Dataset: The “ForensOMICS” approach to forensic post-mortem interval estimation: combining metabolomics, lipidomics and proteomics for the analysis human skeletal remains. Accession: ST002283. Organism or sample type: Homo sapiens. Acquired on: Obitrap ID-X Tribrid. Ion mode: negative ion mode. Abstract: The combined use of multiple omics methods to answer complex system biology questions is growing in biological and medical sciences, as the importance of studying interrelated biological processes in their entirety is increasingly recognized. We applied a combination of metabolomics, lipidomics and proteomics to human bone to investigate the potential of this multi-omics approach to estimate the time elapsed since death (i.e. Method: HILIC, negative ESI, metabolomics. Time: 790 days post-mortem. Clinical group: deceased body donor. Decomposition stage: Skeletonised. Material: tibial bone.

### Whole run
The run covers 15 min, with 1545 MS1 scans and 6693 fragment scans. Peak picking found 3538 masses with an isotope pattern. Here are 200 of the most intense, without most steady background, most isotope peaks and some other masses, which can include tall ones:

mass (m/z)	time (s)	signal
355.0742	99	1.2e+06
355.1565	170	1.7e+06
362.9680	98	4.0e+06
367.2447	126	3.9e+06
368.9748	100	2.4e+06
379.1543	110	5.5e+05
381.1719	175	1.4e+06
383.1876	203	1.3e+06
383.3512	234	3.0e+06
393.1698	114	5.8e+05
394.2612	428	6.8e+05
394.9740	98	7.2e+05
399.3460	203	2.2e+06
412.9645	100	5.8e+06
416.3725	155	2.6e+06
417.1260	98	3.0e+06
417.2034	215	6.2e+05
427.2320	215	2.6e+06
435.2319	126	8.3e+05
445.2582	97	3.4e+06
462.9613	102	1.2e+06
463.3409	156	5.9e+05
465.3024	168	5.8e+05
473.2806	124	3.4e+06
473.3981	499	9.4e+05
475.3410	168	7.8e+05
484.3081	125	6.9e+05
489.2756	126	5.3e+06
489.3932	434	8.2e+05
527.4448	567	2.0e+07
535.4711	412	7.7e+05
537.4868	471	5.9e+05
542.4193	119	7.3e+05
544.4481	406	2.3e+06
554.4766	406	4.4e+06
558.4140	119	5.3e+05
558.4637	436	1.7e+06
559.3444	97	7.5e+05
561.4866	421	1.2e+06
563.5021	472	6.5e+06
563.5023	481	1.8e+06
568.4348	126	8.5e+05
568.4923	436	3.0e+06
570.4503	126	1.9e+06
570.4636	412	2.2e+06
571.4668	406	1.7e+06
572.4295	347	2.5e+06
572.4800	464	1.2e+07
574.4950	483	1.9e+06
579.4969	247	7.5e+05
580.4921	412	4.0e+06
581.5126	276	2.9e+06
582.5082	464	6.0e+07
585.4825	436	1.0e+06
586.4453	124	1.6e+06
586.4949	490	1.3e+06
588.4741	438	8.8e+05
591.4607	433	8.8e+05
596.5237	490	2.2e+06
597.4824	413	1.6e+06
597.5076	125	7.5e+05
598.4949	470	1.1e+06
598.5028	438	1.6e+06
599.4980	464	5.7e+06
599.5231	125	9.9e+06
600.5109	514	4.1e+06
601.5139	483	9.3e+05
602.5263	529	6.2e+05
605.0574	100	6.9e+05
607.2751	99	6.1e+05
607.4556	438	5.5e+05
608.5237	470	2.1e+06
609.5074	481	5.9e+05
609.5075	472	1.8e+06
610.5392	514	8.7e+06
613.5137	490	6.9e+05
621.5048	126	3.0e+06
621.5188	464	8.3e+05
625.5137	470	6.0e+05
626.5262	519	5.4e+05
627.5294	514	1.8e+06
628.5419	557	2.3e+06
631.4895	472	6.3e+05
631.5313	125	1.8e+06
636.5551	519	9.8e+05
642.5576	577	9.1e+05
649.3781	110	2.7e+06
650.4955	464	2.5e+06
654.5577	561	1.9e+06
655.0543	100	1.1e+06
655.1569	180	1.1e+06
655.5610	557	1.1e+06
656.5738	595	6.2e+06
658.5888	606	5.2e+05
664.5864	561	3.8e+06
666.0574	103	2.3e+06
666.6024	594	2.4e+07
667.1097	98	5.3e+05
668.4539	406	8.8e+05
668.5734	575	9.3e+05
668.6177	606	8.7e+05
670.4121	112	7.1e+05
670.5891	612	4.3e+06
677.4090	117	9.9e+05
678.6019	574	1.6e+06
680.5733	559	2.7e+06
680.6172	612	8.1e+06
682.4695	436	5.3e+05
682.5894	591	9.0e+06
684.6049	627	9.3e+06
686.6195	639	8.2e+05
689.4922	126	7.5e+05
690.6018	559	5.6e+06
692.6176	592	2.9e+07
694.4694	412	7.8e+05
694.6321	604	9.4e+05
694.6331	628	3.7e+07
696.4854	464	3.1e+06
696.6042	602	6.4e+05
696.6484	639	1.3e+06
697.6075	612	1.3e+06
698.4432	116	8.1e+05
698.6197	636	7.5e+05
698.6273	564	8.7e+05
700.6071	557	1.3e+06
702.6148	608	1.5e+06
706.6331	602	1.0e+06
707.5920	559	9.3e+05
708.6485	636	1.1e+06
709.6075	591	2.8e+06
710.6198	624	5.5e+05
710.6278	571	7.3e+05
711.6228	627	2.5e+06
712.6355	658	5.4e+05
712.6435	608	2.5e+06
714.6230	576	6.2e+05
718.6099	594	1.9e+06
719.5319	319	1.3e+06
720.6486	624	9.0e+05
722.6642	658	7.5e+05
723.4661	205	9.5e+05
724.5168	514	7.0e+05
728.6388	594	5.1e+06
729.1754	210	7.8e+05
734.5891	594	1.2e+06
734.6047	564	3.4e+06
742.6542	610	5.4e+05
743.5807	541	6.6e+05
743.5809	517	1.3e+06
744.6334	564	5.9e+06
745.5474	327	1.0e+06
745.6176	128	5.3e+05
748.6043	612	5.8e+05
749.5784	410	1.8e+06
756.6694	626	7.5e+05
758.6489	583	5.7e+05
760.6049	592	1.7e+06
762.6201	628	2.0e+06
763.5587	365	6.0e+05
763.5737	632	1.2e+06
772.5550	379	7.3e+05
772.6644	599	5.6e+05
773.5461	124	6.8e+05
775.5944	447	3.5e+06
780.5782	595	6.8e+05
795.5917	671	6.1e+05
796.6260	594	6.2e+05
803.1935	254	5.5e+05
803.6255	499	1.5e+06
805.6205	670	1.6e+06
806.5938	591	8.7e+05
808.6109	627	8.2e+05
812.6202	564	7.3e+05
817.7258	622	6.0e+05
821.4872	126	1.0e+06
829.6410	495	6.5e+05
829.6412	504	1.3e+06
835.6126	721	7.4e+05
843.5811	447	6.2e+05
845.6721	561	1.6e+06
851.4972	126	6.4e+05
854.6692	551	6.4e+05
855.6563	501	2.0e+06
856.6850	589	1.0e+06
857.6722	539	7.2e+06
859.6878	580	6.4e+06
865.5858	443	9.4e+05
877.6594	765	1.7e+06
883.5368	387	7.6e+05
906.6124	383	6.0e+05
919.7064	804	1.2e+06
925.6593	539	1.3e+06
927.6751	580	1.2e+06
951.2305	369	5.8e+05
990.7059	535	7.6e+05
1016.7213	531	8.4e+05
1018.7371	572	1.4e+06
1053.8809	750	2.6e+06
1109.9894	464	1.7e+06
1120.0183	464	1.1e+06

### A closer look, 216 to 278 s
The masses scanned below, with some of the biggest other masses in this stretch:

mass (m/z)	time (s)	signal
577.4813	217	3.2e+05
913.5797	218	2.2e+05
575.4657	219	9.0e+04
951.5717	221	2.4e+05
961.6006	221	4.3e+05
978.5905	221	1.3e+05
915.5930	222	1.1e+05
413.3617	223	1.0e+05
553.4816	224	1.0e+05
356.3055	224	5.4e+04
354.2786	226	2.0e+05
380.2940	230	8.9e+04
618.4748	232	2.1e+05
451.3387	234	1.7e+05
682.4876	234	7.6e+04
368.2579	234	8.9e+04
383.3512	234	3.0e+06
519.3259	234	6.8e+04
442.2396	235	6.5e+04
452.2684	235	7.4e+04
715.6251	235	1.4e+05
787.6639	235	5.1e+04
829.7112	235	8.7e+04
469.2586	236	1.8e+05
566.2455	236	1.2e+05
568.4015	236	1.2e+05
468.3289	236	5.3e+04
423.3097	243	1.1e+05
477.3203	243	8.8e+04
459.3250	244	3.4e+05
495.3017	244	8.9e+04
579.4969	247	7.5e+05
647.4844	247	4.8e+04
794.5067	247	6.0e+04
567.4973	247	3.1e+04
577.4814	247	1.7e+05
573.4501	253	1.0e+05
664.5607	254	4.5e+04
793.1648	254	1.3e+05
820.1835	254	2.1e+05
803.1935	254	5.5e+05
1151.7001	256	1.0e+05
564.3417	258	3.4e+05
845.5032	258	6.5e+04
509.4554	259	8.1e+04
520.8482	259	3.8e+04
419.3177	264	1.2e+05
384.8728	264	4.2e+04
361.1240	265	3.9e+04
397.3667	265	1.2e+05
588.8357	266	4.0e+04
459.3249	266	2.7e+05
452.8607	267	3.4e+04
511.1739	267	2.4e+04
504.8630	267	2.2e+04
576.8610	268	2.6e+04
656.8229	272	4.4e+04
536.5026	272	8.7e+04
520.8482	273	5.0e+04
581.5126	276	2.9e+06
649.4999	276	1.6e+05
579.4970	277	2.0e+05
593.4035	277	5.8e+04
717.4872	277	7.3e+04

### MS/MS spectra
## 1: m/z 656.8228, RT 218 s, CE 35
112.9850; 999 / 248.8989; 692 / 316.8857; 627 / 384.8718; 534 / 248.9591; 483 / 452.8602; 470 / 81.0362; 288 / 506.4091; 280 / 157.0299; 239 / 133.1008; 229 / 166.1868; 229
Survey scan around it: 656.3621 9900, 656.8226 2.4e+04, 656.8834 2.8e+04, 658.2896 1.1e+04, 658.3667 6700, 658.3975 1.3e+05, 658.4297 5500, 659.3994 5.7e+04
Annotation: Reads as inorganic or metal-containing ion. Estimated probability 0.80. The spectrum may be mixed.

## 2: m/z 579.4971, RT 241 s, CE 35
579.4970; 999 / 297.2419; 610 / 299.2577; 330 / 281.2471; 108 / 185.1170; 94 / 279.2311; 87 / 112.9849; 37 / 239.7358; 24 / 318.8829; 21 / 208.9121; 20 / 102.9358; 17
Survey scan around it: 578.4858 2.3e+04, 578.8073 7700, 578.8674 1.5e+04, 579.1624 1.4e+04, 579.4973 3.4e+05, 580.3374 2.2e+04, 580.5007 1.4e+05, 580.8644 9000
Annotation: Best ion formula, uncertain: C36H67O5-. Estimated probability 0.81. Class: Fatty Acyls.
Peaks:
579.4970 C36H67O5- (precursor)
299.2577 C18H35O3-
297.2419 C18H33O3-
281.2471 C18H33O2-
279.2311 C18H31O2-
185.1170 C10H17O3-

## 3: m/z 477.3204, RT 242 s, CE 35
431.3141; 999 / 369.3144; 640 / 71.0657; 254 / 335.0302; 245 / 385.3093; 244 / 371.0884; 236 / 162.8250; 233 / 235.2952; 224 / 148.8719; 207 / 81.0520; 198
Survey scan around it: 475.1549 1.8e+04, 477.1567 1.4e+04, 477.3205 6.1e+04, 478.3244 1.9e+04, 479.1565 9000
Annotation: The ion is C28H45O6-. Estimated probability 0.95.
Peaks:
431.3141 C27H43O4-
385.3093 C26H41O2-
369.3144 C26H41O-

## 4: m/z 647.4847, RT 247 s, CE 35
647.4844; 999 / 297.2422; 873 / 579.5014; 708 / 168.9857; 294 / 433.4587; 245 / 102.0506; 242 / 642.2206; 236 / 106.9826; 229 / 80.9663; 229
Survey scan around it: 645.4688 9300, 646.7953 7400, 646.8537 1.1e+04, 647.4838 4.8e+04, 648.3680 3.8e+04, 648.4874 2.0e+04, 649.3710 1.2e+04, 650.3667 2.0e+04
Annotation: Best ion formula, uncertain: C37H68NaO7-. Another ion of the same compound would help confirm this. Estimated probability 0.68.
Peaks:
647.4844 C37H68NaO7- (precursor)
579.5014 C36H67O5-

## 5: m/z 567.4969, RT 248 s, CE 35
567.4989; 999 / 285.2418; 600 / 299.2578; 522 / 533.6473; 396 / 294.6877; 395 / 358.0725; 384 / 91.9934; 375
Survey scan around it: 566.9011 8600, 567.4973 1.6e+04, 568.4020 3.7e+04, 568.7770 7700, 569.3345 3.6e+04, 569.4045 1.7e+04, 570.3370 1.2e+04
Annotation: Best ion formula, uncertain: C35H67O5-.

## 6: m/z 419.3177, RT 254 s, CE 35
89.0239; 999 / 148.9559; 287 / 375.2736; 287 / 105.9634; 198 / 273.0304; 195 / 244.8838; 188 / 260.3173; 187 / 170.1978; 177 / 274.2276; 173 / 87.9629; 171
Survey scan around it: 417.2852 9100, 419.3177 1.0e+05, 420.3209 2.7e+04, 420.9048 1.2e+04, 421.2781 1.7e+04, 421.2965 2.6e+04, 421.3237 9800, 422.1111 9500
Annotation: Candidate ion formulas, none certain: C26H43O4-, score 0.13.

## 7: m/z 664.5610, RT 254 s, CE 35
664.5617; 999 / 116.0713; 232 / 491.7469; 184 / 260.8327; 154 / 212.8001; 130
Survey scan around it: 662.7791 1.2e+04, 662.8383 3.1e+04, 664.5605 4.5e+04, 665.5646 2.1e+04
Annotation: Reads as inorganic or metal-containing ion. Estimated probability 0.65.

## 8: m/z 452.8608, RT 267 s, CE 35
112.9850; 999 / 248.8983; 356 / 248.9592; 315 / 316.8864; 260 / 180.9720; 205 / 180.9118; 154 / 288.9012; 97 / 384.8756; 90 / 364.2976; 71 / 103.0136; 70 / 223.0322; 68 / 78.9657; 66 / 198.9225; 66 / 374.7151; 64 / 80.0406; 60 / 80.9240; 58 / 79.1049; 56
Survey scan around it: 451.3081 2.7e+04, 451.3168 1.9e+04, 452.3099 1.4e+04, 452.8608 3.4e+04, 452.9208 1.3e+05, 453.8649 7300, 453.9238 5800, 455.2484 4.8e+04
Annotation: Reads as inorganic or metal-containing ion. Estimated probability 0.80. The spectrum may be mixed.

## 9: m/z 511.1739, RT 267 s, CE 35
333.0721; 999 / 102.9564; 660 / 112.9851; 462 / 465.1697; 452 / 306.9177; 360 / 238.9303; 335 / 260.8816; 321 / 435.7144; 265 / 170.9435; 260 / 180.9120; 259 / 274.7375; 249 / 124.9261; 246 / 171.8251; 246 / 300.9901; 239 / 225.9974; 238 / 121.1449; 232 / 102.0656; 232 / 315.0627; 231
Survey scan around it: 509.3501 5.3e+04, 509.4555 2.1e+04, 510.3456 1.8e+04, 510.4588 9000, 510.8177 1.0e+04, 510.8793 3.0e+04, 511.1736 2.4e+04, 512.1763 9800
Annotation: Mass differences fit CH2O2 to 465.1697. The spectrum may be mixed.

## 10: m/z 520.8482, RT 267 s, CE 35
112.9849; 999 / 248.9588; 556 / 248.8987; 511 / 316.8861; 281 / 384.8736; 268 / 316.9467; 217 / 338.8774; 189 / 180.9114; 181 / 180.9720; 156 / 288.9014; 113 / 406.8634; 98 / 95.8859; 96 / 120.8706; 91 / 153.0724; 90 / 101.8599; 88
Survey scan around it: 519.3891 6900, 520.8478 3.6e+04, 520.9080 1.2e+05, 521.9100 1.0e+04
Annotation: Reads as inorganic or metal-containing ion. Estimated probability 0.80. The spectrum may be mixed.

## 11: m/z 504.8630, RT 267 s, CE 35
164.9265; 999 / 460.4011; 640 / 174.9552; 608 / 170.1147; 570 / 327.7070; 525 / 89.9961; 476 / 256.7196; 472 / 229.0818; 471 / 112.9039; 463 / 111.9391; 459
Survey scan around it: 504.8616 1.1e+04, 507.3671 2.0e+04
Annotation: Reads as inorganic or metal-containing ion. Estimated probability 0.65.

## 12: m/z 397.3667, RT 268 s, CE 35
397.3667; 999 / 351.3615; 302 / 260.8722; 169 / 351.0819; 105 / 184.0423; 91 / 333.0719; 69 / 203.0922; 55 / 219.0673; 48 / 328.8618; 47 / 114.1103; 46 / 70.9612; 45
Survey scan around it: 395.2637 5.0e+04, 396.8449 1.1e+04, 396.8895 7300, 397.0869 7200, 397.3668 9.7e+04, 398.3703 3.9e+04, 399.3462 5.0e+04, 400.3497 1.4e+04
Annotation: Best ion formula, uncertain: C25H49O3-.

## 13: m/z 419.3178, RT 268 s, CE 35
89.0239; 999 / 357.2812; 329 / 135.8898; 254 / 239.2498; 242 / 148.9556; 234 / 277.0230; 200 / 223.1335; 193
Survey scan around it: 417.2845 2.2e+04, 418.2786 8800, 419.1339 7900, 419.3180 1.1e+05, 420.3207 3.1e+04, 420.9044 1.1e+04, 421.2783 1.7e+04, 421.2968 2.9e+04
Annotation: Candidate ion formulas, none certain: C26H43O4-, score 0.61. Top candidate: [M-H]- of C26H44O4. If C26H43O4-: fragment formulas: 357.2812 C24H37O2-, 223.1335 C13H19O3-, 89.0239 C3H5O3-.

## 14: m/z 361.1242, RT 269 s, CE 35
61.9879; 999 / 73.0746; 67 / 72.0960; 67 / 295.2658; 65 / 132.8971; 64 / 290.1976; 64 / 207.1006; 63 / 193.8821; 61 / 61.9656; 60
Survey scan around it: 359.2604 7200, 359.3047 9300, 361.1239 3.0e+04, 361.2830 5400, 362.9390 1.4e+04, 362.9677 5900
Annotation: Candidate ion formulas, none certain: C14H21N2O9-, score 0.19.

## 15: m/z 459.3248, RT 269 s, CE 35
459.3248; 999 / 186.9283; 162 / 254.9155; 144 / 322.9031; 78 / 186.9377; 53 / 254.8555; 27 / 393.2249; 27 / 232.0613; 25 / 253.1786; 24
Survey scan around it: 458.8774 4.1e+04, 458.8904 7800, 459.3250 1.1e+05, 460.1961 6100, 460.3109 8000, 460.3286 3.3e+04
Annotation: Best ion formula, uncertain: C32H43O2-. Another ion of the same compound would help confirm this.

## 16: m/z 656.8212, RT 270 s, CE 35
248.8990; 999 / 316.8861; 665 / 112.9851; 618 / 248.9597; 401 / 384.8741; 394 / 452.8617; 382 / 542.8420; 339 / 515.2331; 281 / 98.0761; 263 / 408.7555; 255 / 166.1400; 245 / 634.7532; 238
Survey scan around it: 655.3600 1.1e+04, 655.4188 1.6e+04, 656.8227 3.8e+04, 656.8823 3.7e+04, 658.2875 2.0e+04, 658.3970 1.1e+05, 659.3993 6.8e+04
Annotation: Reads as inorganic or metal-containing ion. Estimated probability 0.80.

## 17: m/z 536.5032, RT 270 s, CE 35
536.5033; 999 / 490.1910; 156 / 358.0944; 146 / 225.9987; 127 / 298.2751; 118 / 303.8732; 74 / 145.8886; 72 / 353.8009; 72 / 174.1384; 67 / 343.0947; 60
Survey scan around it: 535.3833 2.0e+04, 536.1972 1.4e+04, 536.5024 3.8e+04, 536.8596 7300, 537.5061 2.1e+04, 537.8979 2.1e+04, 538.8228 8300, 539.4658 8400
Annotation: C34H66NO3-; most likely C34H67NO3 as [M-H]-. No structure assigned.

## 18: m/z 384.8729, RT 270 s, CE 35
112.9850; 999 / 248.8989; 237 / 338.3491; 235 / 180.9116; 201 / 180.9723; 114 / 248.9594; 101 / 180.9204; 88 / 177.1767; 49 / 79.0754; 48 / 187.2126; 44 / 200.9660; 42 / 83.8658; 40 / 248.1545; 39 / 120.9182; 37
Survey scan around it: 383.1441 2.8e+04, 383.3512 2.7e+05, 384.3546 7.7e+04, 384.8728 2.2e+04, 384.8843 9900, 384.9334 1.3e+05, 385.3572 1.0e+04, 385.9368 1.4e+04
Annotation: Reads as inorganic or metal-containing ion. Estimated probability 0.80. The spectrum may be mixed.

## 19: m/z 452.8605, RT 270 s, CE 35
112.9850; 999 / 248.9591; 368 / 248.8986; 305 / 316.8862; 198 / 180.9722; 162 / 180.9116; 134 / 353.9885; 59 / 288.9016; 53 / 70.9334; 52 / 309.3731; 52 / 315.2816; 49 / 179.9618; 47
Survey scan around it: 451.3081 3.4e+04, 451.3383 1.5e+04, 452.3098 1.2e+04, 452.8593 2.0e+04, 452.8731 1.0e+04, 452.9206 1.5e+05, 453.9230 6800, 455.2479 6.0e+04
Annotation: Reads as inorganic or metal-containing ion. Estimated probability 0.80. The spectrum may be mixed.

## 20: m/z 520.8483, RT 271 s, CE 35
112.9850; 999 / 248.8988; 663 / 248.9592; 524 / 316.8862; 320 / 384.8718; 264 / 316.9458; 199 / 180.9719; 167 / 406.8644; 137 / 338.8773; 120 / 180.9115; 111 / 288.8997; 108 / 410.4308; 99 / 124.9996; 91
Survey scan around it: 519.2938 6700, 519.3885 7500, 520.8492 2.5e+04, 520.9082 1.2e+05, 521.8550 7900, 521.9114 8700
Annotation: Reads as inorganic or metal-containing ion. Estimated probability 0.80. The spectrum may be mixed.

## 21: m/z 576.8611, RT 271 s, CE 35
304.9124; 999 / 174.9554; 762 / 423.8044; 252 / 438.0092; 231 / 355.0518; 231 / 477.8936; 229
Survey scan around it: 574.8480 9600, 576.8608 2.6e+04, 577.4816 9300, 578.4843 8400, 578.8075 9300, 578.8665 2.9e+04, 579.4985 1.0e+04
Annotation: Reads as inorganic or metal-containing ion. Estimated probability 0.65.

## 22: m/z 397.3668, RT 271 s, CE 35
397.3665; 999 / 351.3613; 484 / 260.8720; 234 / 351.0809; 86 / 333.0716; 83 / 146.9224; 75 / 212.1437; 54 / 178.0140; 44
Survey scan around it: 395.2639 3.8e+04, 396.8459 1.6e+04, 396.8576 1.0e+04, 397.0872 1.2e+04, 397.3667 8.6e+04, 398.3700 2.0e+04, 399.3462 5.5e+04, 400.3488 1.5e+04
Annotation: Best ion formula, uncertain: C25H49O3-.

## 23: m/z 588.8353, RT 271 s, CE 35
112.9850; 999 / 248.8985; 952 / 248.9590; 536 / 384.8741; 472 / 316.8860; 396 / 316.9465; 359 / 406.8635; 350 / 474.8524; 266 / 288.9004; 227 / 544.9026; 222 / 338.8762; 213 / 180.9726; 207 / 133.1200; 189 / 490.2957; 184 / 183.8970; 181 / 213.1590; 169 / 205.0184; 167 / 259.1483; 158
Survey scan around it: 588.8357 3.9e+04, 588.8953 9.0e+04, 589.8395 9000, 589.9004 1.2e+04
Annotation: Reads as inorganic or metal-containing ion. Estimated probability 0.80. The spectrum may be mixed.

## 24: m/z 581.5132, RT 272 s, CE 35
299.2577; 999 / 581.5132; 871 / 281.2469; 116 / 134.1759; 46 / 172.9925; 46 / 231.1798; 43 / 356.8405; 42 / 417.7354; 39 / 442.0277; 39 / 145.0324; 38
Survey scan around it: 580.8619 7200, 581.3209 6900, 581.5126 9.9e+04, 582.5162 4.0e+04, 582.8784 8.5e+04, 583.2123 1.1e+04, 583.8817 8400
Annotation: C36H69O5-; most likely C36H70O5 as [M-H]-. No structure assigned. Estimated probability 0.88.
Peaks:
581.5132 C36H69O5- (precursor)
299.2577 C18H35O3-
281.2469 C18H33O2-

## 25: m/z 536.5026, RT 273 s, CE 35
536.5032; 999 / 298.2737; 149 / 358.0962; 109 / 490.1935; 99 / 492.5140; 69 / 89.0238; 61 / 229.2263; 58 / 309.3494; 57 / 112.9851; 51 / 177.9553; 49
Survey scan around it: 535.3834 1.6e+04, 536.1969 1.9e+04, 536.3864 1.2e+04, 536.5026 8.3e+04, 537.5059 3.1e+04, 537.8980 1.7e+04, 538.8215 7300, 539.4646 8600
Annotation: Best ion formula, uncertain: C34H66NO3-.

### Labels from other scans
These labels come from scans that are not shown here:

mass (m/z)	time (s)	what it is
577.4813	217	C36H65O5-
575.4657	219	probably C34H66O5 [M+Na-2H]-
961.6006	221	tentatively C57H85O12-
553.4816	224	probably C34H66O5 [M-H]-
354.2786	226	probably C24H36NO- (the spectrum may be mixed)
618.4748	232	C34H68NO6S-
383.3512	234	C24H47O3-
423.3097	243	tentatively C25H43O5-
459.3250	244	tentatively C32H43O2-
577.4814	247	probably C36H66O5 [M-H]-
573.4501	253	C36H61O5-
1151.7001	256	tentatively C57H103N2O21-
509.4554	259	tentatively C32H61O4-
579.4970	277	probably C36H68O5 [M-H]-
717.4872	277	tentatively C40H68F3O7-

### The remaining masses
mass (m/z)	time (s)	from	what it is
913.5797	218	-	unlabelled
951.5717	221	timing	probably [M+Cl]- of the molecule that gives 961.6006 (tentatively C56H84O10)
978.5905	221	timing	probably [M+NO3]- of the molecule that gives 961.6006 (tentatively C56H84O10)
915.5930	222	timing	probably [M-H]- of the molecule that gives 961.6006 (tentatively C56H84O10)
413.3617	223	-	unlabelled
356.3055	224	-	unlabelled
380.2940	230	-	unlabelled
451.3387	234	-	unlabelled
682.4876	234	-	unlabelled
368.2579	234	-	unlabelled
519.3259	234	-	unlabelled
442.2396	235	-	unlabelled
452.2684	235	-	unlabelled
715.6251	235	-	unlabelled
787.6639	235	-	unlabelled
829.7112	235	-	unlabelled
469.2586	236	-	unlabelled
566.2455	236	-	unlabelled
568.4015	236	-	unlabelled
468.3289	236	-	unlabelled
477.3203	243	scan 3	C28H45O6-
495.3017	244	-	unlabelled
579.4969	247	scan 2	tentatively C36H67O5-
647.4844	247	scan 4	tentatively C37H68NaO7-
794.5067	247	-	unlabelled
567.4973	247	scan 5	tentatively C35H67O5-
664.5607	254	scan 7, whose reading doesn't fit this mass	unlabelled
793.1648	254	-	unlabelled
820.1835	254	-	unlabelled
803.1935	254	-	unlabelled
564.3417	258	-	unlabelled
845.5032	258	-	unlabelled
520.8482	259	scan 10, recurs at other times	probably an inorganic or metal-containing ion (perhaps background, or a peak's tail)
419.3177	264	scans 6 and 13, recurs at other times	unlabelled (perhaps background, or a peak's tail)
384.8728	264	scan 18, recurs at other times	probably an inorganic or metal-containing ion (perhaps background, or a peak's tail)
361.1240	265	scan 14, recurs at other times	unlabelled (perhaps background, or a peak's tail)
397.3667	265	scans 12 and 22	tentatively C25H49O3-
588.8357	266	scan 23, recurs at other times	probably an inorganic or metal-containing ion (perhaps background, or a peak's tail)
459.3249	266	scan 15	tentatively C32H43O2-
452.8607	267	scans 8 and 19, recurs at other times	probably an inorganic or metal-containing ion (perhaps background, or a peak's tail)
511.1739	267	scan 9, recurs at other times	unlabelled (perhaps background, or a peak's tail)
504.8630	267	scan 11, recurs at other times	probably an inorganic or metal-containing ion (perhaps background, or a peak's tail)
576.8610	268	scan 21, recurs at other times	probably an inorganic or metal-containing ion (perhaps background, or a peak's tail)
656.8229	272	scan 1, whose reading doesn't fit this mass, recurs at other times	unlabelled (perhaps background, or a peak's tail)
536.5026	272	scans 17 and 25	probably C34H67NO3 [M-H]-
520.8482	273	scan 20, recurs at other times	probably an inorganic or metal-containing ion (perhaps background, or a peak's tail)
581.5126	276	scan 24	probably C36H70O5 [M-H]-
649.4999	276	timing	probably [M-H+HCOONa]- of the molecule that gives 581.5126 (C36H70O5)
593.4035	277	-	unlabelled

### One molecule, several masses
- At 221 s, 4 masses probably come from one molecule, C56H84O10: 961.6006 [M+HCOO]-, 915.5930 [M-H]-, 951.5717 [M+Cl]- and 978.5905 [M+NO3]-.
- At 276 s, 2 masses probably come from one molecule, C36H70O5: 581.5126 [M-H]- and 649.4999 [M-H+HCOONa]-.